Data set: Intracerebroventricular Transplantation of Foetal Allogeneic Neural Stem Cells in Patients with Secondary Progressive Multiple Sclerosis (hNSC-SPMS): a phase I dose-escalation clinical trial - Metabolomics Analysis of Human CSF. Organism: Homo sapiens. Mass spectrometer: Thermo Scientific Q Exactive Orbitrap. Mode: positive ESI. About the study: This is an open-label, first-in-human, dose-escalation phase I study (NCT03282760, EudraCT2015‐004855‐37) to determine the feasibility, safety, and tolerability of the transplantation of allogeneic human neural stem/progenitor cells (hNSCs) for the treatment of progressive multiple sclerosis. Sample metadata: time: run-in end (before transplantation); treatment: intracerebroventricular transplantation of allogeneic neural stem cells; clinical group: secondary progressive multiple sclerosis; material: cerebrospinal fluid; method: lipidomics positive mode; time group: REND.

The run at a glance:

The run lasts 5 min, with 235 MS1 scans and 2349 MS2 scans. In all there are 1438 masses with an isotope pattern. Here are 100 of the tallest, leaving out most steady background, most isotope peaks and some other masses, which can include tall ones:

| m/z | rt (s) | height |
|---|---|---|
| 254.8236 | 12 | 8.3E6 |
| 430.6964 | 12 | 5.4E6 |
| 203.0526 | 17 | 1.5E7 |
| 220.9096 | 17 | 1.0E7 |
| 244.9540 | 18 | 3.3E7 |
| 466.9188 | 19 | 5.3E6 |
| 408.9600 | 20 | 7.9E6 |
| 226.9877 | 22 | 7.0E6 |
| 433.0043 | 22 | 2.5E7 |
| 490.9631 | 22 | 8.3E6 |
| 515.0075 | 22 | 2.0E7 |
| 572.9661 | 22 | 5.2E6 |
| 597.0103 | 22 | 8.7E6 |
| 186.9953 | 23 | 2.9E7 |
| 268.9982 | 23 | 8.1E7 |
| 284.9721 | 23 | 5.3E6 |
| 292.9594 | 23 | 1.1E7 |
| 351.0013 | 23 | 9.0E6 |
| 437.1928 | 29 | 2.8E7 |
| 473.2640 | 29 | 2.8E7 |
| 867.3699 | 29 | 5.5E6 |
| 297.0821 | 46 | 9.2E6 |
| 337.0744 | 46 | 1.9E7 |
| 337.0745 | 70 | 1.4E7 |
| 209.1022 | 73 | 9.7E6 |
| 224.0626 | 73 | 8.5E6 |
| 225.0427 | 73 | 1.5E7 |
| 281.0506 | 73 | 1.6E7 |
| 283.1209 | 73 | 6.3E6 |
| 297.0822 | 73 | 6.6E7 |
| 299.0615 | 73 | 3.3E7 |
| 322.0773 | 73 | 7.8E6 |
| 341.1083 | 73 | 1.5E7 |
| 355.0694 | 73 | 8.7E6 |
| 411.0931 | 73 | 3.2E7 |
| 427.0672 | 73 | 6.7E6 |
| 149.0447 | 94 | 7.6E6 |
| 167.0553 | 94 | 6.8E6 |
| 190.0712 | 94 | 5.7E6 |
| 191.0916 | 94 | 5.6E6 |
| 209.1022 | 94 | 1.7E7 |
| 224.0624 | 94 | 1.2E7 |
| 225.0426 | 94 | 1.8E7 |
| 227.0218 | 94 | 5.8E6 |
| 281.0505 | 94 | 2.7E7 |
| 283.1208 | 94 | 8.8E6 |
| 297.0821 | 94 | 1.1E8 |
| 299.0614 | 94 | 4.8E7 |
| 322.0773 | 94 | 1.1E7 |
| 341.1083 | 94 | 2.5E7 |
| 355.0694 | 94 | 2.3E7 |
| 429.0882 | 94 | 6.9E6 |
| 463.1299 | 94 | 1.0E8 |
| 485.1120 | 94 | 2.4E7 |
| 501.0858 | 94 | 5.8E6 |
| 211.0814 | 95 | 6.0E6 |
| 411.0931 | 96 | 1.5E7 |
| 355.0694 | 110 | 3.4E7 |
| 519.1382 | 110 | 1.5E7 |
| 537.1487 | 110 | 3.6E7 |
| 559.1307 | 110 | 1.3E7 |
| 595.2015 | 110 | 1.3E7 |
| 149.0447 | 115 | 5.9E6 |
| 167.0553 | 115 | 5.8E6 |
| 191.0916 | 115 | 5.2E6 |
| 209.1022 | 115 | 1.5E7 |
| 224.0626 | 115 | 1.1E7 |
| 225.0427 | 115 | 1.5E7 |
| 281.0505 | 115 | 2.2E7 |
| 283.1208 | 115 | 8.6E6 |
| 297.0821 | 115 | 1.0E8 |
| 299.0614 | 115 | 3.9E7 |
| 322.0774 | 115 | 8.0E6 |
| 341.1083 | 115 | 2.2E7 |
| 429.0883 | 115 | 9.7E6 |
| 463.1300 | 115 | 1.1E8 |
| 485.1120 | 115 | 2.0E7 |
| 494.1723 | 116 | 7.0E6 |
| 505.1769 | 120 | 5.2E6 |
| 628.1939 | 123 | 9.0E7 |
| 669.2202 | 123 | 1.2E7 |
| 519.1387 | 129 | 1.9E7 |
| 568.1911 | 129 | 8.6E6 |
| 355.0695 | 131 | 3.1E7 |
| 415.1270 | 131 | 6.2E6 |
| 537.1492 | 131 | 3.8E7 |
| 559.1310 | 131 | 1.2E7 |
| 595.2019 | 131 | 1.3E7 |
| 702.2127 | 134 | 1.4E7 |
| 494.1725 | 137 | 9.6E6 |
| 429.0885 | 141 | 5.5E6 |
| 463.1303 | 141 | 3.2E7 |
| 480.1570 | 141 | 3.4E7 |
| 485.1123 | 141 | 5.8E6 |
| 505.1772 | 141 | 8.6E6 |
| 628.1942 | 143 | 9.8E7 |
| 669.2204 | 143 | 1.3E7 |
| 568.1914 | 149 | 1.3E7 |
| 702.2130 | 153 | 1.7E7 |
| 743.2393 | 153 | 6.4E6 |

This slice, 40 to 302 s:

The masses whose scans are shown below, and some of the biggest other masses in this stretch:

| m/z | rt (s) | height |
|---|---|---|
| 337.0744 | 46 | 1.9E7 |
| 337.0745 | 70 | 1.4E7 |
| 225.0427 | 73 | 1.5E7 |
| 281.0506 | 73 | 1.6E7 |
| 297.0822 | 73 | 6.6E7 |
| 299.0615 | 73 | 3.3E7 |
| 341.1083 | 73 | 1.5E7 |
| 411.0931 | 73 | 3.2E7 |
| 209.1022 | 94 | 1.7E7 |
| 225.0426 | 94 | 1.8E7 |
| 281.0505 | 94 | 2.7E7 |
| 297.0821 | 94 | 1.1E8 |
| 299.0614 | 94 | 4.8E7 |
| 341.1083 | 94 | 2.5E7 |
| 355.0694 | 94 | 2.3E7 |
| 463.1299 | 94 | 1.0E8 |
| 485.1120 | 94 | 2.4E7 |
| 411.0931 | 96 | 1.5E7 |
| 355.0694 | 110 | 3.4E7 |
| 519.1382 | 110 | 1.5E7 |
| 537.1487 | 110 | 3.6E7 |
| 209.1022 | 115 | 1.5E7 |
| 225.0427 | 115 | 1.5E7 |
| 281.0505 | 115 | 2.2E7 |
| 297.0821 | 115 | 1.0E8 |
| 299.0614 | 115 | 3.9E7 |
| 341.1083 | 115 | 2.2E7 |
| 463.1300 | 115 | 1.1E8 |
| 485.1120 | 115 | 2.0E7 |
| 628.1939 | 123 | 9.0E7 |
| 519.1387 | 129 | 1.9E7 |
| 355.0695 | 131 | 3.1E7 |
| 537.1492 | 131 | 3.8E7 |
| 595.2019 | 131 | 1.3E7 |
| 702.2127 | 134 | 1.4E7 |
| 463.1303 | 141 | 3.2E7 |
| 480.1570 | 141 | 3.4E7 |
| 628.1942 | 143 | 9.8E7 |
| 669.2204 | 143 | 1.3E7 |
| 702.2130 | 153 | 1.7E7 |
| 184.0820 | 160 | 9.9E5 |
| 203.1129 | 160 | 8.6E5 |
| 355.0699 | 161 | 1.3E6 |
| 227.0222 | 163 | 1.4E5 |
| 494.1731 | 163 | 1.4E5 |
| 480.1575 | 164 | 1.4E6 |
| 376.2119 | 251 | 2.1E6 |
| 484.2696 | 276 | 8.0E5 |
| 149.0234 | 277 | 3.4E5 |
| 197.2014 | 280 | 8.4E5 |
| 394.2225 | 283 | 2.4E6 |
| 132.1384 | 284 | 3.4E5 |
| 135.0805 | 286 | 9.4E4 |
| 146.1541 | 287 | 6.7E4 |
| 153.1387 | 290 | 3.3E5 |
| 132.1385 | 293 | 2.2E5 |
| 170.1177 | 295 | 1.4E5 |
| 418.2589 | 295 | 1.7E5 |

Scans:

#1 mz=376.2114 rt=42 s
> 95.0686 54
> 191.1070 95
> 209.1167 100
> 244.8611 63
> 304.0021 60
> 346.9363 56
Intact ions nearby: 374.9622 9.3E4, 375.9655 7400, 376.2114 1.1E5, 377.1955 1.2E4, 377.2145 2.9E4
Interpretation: [M+NH4]+ of C21H26O5, probably Bisphenol A (2,3-dihydroxypropyl) glycidyl ether, CC(C)(c1ccc(OCC(O)CO)cc1)c1ccc(OCC2CO2)cc1. Much of the strong signal is not assigned to this ion.

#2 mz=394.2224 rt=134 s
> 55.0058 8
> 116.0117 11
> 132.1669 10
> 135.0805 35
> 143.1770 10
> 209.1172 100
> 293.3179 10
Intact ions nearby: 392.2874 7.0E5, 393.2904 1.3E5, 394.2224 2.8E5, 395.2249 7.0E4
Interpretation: [M+NH4]+ of C21H28O6, probably Bisphenol A bis(2,3-dihydroxypropyl) ether, CC(C)(c1ccc(OCC(O)CO)cc1)c1ccc(OCC(O)CO)cc1. Confidence 0.83.
Ranked candidates for C21H28O6 [M+NH4]+:
- Bisphenol A bis(2,3-dihydroxypropyl) ether, CC(C)(c1ccc(OCC(O)CO)cc1)c1ccc(OCC(O)CO)cc1 (83%)
- not listed (17%)
Assigned peaks:
- m/z 209.1172 C12H17O3+ (*C(C)(C)c1ccc(OCC(O)CO)cc1)
- m/z 135.0805 C9H11O+

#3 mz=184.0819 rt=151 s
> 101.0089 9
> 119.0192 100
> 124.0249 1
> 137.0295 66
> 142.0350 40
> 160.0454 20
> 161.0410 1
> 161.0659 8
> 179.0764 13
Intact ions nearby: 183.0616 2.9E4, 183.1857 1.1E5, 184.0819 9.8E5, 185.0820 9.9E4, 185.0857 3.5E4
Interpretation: Likely magnesium adduct ion: MgC7H14NO3+. Confidence 0.67.

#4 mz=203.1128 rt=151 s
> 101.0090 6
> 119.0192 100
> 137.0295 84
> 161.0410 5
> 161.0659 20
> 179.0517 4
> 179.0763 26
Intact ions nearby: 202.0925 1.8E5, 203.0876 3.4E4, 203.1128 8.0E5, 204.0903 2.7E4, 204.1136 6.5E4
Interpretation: Likely magnesium adduct ion: MgC8H19O4+. Confidence 0.80.

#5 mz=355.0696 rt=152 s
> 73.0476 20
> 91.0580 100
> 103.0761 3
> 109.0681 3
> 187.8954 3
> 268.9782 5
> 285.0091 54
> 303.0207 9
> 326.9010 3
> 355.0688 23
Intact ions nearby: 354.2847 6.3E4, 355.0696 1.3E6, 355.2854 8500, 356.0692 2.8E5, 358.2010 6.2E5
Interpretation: Likely siloxane background ion. Confidence 0.95.

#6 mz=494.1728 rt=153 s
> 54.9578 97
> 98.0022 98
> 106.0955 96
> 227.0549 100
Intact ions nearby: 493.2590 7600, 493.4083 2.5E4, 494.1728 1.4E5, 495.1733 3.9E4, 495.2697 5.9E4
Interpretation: Likely siloxane background ion. A better scan would help confirm this. Confidence 0.93.

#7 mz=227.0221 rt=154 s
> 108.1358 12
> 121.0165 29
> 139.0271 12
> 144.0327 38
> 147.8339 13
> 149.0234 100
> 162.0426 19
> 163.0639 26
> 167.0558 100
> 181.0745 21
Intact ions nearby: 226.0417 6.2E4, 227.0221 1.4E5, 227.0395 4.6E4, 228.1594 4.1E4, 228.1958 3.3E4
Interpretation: Likely siloxane background ion. Confidence 0.95. The spectrum may be mixed.

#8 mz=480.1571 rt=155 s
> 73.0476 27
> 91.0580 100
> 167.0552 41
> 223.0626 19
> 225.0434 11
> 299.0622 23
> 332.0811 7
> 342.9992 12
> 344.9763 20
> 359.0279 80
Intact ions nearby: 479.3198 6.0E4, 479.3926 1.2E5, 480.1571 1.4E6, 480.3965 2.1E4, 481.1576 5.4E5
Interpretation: Likely siloxane background ion. Confidence 0.95.

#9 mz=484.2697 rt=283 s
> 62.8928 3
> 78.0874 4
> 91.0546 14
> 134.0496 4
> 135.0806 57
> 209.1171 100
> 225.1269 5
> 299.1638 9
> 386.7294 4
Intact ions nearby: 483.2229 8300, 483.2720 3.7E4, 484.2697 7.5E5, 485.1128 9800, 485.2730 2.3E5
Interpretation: C28H38NO6+; most likely C28H34O6 as [M+NH4]+. No structure assigned. Confidence 0.99. Likely class: Benzene and substituted derivatives.
Ranked candidates for C28H34O6 [M+NH4]+:
- CC(C)(c1ccc(OCC(O)CO)cc1)c1ccc(OCC(O)COCc2ccccc2)cc1 (in silico) (22%)
- not listed (78%)
Assigned peaks:
- m/z 299.1638 C19H23O3+
- m/z 225.1269 C16H17O+
- m/z 209.1171 C12H17O3+
- m/z 135.0806 C9H11O+
- m/z 91.0546 C7H7+

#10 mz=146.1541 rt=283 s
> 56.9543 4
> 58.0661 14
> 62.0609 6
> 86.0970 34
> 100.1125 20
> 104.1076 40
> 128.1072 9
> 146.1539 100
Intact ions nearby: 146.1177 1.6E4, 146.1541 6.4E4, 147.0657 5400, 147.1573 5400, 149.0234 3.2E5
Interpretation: C8H20NO+; most likely C8H19NO as [M+H]+. No structure assigned. Confidence 0.90. Likely class: Organonitrogen compounds.
Ranked candidates for C8H19NO [M+H]+:
- N-ethyl-N-propylpropan-1-amine oxide, CCC[N+]([O-])(CC)CCC (31%)
- CCCC[N+](C)([O-])CCC (in silico) (6%)
- not listed (63%)
Assigned peaks:
- m/z 146.1539 C8H20NO+ precursor
- m/z 104.1076 C5H14NO+ loss of C3H6
- m/z 100.1125 C6H14N+ loss of C2H6O
- m/z 86.0970 C5H12N+ loss of C3H8O
- m/z 62.0609 C2H8NO+ loss of C6H12
- m/z 58.0661 C3H8N+ loss of C5H12O

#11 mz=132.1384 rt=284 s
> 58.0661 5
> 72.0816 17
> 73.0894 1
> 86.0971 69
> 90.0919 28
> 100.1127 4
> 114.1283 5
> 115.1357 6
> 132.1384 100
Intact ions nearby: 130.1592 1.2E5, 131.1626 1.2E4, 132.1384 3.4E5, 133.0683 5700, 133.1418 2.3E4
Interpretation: Composition C7H18NO+; not identified further. Confidence 1.00. Likely class: Organonitrogen compounds.
Assigned peaks:
- m/z 132.1384 C7H18NO+ precursor
- m/z 114.1283 C7H16N+ loss of H2O
- m/z 100.1127 C6H14N+ loss of CH4O
- m/z 90.0919 C4H12NO+ loss of C3H6
- m/z 86.0971 C5H12N+ loss of C2H6O
- m/z 72.0816 C4H10N+ loss of C3H8O
- m/z 58.0661 C3H8N+ loss of C4H10O

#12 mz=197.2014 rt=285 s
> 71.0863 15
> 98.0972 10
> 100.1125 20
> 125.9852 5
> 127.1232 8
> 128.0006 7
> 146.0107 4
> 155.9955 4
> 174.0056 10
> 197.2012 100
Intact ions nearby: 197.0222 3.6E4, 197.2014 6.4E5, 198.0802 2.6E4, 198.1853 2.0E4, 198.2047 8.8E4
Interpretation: Composition C12H25N2+; not identified further. Confidence 0.99.
Assigned peaks:
- m/z 197.2012 C12H25N2+ precursor
- m/z 127.1232 C7H15N2+ loss of C5H10
- m/z 100.1125 C6H14N+ loss of C6H11N
- m/z 98.0972 C6H12N+ loss of C6H13N
- m/z 71.0863 C5H11+

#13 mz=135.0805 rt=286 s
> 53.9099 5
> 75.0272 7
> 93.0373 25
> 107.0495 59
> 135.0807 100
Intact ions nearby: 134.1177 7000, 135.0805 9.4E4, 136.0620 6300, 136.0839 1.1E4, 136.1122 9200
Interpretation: Composition C9H11O+; not identified further. Confidence 1.00.
Assigned peaks:
- m/z 135.0807 C9H11O+ precursor
- m/z 107.0495 C7H7O+ loss of C2H4

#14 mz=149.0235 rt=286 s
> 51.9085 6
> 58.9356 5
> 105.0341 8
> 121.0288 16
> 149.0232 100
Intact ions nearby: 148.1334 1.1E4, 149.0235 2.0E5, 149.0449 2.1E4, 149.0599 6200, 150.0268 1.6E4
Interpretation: Composition C8H5O3+; not identified further. Confidence 0.99.
Assigned peaks:
- m/z 149.0232 C8H5O3+ precursor
- m/z 121.0288 C7H5O2+ loss of CO
- m/z 105.0341 C7H5O+ loss of CO2

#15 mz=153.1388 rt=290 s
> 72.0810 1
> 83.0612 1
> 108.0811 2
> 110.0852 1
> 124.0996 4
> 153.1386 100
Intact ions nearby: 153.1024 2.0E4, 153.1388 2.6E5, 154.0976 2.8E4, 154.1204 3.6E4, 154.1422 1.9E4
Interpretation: Composition C9H17N2+; not identified further. Confidence 0.99.
Assigned peaks:
- m/z 153.1386 C9H17N2+ precursor
- m/z 108.0811 C7H10N+ loss of C2H7N
- m/z 83.0612 C4H7N2+ loss of C5H10
- m/z 72.0810 C4H10N+ loss of C5H7N

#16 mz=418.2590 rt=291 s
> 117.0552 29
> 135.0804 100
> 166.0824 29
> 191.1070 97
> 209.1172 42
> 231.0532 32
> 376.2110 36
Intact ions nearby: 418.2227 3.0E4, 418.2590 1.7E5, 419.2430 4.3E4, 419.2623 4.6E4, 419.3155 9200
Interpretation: Composition C24H36NO5+; not identified further. Confidence 0.99. Likely class: Benzene and substituted derivatives.
Assigned peaks:
- m/z 376.2110 C21H30NO5+ loss of C3H6
- m/z 231.0532 C12H9NO4+•
- m/z 209.1172 C12H17O3+
- m/z 191.1070 C12H15O2+
- m/z 135.0804 C9H11O+
- m/z 117.0552 C5H9O3+

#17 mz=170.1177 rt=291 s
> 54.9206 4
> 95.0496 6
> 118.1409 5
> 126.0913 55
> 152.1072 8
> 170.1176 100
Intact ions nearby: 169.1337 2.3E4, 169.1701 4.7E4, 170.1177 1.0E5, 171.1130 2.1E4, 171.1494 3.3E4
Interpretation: Composition C9H16NO2+; not identified further. Confidence 0.99.
Assigned peaks:
- m/z 170.1176 C9H16NO2+ precursor
- m/z 152.1072 C9H14NO+ loss of H2O
- m/z 126.0913 C7H12NO+ loss of C2H4O
- m/z 95.0496 C6H7O+ loss of C3H9NO

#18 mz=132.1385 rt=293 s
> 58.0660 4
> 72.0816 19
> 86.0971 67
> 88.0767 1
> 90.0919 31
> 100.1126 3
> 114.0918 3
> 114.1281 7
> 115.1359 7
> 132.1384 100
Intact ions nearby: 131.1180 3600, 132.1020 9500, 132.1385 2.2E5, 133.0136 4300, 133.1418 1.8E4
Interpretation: C7H18NO+; most likely C7H17NO as [M+H]+. No structure assigned. Confidence 0.79. Likely class: Organonitrogen compounds.
Ranked candidates for C7H17NO [M+H]+:
- N-methyl-N-propylpropan-1-amine oxide, CCC[N+](C)([O-])CCC (in silico) (13%)
- not listed (87%)
Assigned peaks:
- m/z 132.1384 C7H18NO+ precursor
- m/z 114.1281 C7H16N+ loss of H2O
- m/z 100.1126 C6H14N+ loss of CH4O
- m/z 90.0919 C4H12NO+ loss of C3H6
- m/z 86.0971 C5H12N+ loss of C2H6O
- m/z 72.0816 C4H10N+ loss of C3H8O
- m/z 58.0660 C3H8N+ loss of C4H10O

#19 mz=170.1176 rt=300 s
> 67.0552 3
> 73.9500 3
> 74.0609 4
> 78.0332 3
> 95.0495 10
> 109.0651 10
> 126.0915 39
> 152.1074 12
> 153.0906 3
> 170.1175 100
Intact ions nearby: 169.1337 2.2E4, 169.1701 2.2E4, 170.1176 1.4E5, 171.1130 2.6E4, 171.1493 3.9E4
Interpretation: Composition C9H16NO2+; not identified further. Confidence 0.99.
Assigned peaks:
- m/z 170.1175 C9H16NO2+ precursor
- m/z 153.0906 C9H13O2+ loss of NH3
- m/z 152.1074 C9H14NO+ loss of H2O
- m/z 126.0915 C7H12NO+ loss of C2H4O
- m/z 109.0651 C7H9O+ loss of C2H7NO
- m/z 95.0495 C6H7O+ loss of C3H9NO
- m/z 78.0332 C5H4N+
- m/z 74.0609 C3H8NO+ loss of C6H8O
- m/z 67.0552 C5H7+

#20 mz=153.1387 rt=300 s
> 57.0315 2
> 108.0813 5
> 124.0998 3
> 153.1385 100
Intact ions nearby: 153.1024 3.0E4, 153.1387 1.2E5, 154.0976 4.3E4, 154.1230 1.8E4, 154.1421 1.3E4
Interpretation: Composition C9H17N2+; not identified further. Confidence 0.97.
Assigned peaks:
- m/z 153.1385 C9H17N2+ precursor
- m/z 108.0813 C7H10N+ loss of C2H7N

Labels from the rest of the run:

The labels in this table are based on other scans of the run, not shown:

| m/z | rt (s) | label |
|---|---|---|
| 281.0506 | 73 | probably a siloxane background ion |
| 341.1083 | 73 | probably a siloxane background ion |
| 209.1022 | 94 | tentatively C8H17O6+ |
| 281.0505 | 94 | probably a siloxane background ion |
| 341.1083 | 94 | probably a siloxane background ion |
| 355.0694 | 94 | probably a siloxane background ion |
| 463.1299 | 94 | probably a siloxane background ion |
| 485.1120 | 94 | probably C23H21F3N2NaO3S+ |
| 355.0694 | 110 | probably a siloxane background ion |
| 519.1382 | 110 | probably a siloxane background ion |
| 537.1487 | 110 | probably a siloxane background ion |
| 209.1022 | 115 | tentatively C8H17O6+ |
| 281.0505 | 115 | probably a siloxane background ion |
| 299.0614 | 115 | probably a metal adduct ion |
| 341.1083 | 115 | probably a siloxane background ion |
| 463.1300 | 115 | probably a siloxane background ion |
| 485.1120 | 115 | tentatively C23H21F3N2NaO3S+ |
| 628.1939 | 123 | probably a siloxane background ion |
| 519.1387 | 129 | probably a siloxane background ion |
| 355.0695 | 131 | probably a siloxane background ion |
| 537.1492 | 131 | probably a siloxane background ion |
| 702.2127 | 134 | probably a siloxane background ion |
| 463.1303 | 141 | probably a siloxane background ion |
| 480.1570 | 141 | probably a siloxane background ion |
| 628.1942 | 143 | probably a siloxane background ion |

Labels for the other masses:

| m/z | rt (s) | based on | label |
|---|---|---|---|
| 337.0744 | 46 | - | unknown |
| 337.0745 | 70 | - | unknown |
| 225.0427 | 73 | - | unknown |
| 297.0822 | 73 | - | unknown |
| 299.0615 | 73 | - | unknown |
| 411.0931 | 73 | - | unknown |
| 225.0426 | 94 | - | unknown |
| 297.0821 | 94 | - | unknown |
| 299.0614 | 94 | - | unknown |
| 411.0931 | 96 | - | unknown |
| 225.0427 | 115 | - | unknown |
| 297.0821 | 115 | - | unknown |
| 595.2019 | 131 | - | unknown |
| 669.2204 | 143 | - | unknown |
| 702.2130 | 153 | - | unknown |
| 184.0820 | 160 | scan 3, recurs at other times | probably a magnesium adduct ion (perhaps background, or a peak's tail) |
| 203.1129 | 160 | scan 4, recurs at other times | probably a magnesium adduct ion (perhaps background, or a peak's tail) |
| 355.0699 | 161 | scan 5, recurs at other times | probably a siloxane background ion (perhaps background, or a peak's tail) |
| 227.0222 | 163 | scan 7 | probably a siloxane background ion |
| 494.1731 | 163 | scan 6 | probably a siloxane background ion |
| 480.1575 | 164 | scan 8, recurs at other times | probably a siloxane background ion (perhaps background, or a peak's tail) |
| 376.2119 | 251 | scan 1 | likely Bisphenol A (2,3-dihydroxypropyl) glycidyl ether, C21H26O5 [M+NH4]+ (the spectrum may be mixed), usually a lab contaminant |
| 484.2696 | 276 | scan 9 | probably C28H34O6 [M+NH4]+ |
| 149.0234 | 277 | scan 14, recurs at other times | C8H5O3+ (perhaps background, or a peak's tail) |
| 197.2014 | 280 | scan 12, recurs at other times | C12H25N2+ (perhaps background, or a peak's tail) |
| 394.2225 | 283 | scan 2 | likely Bisphenol A bis(2,3-dihydroxypropyl) ether, C21H28O6 [M+NH4]+, usually a lab contaminant |
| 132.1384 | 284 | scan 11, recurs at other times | C7H18NO+ (perhaps background, or a peak's tail) |
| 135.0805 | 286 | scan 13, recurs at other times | C9H11O+ (perhaps background, or a peak's tail) |
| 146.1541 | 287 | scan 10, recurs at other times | probably C8H19NO [M+H]+ (perhaps background, or a peak's tail) |
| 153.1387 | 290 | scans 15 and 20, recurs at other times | C9H17N2+ (perhaps background, or a peak's tail) |
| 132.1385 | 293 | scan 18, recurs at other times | probably C7H17NO [M+H]+ (perhaps background, or a peak's tail) |
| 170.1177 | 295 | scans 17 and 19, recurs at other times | C9H16NO2+ (perhaps background, or a peak's tail) |
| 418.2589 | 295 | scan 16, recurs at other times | C24H36NO5+ (perhaps background, or a peak's tail) |